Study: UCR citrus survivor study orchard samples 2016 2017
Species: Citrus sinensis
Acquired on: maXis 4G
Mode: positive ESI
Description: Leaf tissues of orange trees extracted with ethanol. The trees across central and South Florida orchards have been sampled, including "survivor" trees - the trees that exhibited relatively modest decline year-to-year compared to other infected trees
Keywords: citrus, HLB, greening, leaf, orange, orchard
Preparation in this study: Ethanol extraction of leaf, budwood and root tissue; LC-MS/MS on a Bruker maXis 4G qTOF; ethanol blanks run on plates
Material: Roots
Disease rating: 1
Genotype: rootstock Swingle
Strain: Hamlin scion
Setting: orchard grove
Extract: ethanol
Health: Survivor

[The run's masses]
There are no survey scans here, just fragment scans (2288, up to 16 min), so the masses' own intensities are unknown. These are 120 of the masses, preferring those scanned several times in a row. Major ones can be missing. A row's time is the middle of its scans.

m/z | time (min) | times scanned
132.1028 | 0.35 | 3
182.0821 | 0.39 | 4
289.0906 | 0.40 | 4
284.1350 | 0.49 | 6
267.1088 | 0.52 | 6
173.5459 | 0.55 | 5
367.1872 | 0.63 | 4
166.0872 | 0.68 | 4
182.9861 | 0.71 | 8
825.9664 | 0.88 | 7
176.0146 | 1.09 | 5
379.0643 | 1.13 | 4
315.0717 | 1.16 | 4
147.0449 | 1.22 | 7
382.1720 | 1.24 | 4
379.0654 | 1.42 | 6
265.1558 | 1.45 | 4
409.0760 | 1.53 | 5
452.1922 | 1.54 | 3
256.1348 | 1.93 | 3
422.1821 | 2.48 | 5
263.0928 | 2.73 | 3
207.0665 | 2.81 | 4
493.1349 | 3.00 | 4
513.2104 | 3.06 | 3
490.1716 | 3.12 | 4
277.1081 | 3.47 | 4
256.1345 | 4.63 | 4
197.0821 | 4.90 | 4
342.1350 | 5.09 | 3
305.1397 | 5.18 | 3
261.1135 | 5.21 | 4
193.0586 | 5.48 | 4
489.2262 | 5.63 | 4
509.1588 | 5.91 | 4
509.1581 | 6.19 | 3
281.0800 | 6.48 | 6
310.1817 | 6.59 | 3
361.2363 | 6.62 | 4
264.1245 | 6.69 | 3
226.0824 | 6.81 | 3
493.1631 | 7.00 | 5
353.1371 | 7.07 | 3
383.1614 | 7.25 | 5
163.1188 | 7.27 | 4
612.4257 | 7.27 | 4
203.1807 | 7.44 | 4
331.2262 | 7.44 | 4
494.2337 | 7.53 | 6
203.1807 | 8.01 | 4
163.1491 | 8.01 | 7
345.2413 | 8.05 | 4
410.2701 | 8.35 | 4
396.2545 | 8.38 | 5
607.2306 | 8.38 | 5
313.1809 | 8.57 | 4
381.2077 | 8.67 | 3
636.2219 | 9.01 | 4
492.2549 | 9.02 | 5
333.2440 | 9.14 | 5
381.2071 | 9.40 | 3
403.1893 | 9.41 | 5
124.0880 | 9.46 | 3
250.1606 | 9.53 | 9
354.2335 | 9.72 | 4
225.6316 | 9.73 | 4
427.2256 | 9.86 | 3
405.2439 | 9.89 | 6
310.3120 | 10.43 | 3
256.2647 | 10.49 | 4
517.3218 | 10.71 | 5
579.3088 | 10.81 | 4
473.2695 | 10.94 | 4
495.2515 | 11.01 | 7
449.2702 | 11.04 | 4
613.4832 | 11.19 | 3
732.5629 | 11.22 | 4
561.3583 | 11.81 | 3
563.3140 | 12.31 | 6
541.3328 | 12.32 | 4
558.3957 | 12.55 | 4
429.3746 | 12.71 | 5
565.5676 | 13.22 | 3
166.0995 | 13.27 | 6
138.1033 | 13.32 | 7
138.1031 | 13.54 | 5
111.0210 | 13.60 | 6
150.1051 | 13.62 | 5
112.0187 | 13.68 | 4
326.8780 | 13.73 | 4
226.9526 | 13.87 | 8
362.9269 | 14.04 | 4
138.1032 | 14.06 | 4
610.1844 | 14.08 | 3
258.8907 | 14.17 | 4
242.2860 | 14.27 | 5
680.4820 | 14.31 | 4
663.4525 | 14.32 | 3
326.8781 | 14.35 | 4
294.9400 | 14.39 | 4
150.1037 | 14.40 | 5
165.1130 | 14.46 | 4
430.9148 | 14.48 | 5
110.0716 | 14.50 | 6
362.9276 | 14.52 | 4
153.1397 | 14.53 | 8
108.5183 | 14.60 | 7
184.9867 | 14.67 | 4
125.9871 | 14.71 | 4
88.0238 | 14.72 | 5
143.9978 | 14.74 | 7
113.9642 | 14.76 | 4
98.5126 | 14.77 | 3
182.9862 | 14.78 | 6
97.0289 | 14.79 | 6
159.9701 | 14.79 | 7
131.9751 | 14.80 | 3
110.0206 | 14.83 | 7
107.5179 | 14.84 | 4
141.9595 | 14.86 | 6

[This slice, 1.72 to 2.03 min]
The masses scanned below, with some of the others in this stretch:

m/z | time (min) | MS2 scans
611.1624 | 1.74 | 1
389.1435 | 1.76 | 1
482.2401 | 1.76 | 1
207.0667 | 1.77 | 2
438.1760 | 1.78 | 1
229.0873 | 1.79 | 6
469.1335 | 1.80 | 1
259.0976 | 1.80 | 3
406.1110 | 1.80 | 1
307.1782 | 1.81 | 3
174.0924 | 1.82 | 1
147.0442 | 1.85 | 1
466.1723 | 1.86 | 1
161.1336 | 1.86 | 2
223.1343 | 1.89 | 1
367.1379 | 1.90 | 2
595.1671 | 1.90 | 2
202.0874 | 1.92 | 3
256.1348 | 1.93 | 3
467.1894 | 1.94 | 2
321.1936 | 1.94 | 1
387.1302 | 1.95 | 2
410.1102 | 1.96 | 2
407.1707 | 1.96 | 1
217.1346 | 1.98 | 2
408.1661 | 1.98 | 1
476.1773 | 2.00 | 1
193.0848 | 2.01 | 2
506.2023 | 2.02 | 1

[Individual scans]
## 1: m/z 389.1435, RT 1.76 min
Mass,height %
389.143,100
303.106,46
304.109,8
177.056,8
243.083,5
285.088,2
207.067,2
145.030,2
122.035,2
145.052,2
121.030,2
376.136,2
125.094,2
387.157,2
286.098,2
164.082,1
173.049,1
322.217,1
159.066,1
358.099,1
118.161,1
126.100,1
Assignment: C15H26NaO10+; most likely C15H26O10 as [M+Na]+. No structure assigned. (p = 0.77).
Peak formulas, by exact mass: 121.030 C7H5O2+ | 243.083 C9H16NaO6+ | 389.143 precursor

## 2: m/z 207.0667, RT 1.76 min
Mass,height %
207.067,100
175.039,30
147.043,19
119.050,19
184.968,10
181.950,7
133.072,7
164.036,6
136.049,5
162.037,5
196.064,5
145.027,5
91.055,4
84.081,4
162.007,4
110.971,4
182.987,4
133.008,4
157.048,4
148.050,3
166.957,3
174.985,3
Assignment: Small ions: 91.055 C7H7+.

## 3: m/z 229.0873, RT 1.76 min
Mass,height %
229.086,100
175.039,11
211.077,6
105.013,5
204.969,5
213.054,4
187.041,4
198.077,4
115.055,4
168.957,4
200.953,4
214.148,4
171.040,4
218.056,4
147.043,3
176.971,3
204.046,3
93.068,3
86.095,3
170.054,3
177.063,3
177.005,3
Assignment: Neutral losses: H2O to 211.077, C3H6 to 187.041. Small ions: 115.055 C9H7+.

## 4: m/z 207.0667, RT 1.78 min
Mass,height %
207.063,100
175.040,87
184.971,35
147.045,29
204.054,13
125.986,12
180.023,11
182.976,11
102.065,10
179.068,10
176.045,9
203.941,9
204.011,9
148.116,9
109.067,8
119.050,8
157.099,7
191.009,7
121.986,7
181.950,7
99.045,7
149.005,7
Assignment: Ion formula probably C11H11O4+.

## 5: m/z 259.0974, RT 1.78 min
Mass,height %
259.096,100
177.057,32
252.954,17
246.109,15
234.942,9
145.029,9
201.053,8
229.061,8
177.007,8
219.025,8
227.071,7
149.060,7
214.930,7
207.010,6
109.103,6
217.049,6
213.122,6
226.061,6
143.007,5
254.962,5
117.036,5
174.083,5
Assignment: Neutral losses: CH4O to 227.071, C3H6 to 217.049.

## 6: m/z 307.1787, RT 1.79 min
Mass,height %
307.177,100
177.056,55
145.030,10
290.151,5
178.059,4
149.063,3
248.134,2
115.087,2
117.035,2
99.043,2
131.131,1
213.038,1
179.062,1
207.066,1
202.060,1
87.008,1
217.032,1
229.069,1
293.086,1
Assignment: Likely Feruloyl agmatine, COc1cc(C=CC(=O)NCCCCNC(=N)N)ccc1O (C15H22N4O3, [M+H]+). (p = 0.82). Likely class: Cinnamic acids and derivatives.
Chance of each structure for C15H22N4O3 [M+H]+: Feruloyl agmatine, COc1cc(C=CC(=O)NCCCCNC(=N)N)ccc1O: 0.82 | something else: 0.18
Peak formulas, by exact mass: 290.151 C15H20N3O3+ | 307.177 precursor

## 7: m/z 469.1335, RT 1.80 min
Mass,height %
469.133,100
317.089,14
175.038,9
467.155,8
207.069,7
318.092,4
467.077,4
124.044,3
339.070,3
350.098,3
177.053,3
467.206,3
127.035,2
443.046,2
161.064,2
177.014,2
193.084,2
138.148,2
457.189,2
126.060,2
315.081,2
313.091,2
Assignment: Ion formula probably C19H26NaO12+. This scan alone may not settle the call. (p = 0.73).
Peak formulas, by exact mass: 127.035 C4H8NaO3+ | 175.038 C10H7O3+ | 177.014 C7H6NaO4+ | 315.081 C15H16NaO6+ | 317.089 C13H17O9+ | 469.133 precursor

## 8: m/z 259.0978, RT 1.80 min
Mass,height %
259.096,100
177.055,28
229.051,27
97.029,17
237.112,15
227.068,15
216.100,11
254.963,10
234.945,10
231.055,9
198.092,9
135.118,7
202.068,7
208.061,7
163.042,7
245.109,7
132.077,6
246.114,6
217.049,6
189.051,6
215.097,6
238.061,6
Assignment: Ion formula probably C15H15O4+.

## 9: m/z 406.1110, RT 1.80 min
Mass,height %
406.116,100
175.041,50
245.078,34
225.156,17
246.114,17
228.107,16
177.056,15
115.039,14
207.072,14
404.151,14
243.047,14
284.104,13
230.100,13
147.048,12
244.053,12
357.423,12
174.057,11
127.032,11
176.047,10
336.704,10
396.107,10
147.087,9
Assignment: Small ions: 115.039 C5H7O3+.

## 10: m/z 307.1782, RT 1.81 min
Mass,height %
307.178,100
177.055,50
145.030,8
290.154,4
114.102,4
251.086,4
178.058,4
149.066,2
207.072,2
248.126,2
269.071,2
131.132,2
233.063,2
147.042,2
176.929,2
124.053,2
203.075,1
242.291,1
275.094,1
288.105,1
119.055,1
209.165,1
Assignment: C15H23N4O3+; most likely C15H22N4O3 as [M+H]+. No structure assigned. This scan alone may not settle the call. (p = 0.91).
Chance of each structure for C15H22N4O3 [M+H]+: Feruloyl agmatine, COc1cc(C=CC(=O)NCCCCNC(=N)N)ccc1O: 0.12 | something else: 0.88
Peak formulas, by exact mass: 114.102 C5H12N3+ | 177.055 C10H9O3+ | 307.178 precursor

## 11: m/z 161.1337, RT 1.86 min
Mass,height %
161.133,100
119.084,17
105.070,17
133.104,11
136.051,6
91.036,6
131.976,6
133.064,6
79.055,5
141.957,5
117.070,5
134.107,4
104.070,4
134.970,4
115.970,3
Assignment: Ion formula probably C12H17+. This scan alone may not settle the call.

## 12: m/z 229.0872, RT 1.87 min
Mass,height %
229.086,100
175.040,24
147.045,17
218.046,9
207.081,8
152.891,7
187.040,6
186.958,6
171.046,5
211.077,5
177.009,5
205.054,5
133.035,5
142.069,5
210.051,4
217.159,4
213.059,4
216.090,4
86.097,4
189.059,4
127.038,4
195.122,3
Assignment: Neutral losses: H2O to 211.077, C3H6 to 187.040. Small ions: 86.097 C5H12N+. Commonly read as 86.097 (leucine or isoleucine immonium), though other structures fit.

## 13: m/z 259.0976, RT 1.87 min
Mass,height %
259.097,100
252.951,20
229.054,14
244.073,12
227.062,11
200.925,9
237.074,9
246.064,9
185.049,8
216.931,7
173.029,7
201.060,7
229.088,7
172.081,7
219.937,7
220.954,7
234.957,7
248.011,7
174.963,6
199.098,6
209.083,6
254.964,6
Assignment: The ion is C15H15O4+. This scan alone may not settle the call.

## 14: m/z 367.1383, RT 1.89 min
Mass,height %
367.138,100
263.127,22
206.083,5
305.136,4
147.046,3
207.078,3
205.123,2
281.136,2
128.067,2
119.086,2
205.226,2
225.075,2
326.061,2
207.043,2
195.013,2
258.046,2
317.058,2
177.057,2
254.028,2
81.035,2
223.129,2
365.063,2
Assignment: Ion formula probably C16H24NaO8+. This scan alone may not settle the call. (p = 0.82).
Peak formulas, by exact mass: 119.086 C9H11+ | 195.013 C5H7O8+ | 205.123 C13H17O2+ | 223.129 C11H20NaO3+ | 281.136 C13H22NaO5+ | 305.136 C15H22NaO5+

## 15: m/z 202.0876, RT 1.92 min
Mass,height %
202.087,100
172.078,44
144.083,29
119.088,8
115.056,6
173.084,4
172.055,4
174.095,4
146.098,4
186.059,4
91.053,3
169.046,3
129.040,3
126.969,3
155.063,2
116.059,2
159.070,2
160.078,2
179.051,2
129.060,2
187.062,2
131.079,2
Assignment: Ion formula probably C12H12NO2+. This scan alone may not settle the call.

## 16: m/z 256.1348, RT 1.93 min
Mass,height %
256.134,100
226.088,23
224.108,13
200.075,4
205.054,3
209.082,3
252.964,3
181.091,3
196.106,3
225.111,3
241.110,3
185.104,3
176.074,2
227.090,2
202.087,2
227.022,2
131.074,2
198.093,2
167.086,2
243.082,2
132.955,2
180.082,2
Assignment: The ion is C16H18NO2+. This scan alone may not settle the call.

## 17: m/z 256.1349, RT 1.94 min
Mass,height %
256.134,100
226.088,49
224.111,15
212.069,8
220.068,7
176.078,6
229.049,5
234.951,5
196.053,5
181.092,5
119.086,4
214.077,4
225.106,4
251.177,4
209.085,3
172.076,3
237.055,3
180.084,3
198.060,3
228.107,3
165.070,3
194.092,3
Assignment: The ion is C16H18NO2+. This scan alone may not settle the call. (p = 0.95).
Peak formulas, by exact mass: 119.086 C9H11+ | 165.070 C13H9+ | 172.076 C11H10NO+ | 212.069 C13H10NO2+ | 226.088 C14H12NO2+ | 256.134 precursor

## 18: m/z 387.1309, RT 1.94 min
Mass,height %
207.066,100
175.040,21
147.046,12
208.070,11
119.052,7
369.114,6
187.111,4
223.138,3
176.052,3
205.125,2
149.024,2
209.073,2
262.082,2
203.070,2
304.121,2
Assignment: C17H23O10+; most likely C17H22O10 as [M+H]+. No structure assigned. (p = 0.96). Likely class: Cinnamic acids and derivatives.
Chance of each structure for C17H22O10 [M+H]+: COc1cc(C=CC(=O)OCC2OC(O)C(O)C(O)C2O)cc(OC)c1O: 0.11 | Sinapoylhexoside, COc1cc(C=CC(=O)OC2OC(CO)C(O)C(O)C2O)cc(OC)c1O: 0.10 | something else: 0.79
Peak formulas, by exact mass: 175.040 C10H7O3+ | 207.066 C11H11O4+ | 369.114 C17H21O9+

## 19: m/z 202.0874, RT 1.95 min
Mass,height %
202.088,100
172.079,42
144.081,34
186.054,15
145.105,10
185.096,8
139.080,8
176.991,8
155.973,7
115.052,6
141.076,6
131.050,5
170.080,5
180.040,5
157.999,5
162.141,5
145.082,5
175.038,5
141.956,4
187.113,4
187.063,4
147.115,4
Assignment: The ion is C12H12NO2+. This scan alone may not settle the call.

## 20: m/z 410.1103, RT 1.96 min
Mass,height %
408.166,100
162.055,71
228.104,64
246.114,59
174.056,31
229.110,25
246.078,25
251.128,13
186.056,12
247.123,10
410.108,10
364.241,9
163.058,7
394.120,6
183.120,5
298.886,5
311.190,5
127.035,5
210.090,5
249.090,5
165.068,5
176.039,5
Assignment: Ion formula probably C18H20NO10+. This scan alone may not settle the call.

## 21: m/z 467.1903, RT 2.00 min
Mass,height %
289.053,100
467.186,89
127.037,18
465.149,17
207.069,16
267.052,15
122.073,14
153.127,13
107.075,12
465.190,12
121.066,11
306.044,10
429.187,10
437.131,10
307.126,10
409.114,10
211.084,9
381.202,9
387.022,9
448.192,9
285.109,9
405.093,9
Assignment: Ion formula probably C21H32NaO10+. This scan alone may not settle the call. (p = 0.76).
Peak formulas, by exact mass: 127.037 C4H8NaO3+ | 153.127 C10H17O+ | 285.109 C15H18NaO4+ | 467.186 precursor

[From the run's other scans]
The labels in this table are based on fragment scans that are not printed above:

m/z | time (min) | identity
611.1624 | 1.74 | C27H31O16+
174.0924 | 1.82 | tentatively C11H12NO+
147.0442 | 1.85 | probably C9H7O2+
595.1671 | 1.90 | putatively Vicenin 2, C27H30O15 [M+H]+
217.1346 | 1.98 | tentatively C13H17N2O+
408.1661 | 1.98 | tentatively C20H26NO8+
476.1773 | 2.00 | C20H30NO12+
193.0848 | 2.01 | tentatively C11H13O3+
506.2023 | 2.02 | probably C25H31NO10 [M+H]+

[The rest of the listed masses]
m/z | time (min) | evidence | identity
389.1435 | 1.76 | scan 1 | probably C15H26O10 [M+Na]+
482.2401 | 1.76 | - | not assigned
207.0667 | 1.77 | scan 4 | tentatively C11H11O4+
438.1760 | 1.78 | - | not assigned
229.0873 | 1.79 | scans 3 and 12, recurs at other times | not assigned (perhaps background, or a peak's tail)
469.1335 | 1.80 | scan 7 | tentatively C19H26NaO12+
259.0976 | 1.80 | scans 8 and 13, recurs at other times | tentatively C15H15O4+ (perhaps background, or a peak's tail)
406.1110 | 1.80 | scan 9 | not assigned
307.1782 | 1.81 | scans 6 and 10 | likely Feruloyl agmatine, C15H22N4O3 [M+H]+
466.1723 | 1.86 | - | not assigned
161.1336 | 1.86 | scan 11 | tentatively C12H17+
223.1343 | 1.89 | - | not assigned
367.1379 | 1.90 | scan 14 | tentatively C16H24NaO8+
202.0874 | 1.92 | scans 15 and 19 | tentatively C12H12NO2+
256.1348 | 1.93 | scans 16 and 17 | probably C16H18NO2+
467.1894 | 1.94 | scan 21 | tentatively C21H32NaO10+
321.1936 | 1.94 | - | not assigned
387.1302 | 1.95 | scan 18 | probably C17H22O10 [M+H]+
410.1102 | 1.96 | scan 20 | tentatively C18H20NO10+
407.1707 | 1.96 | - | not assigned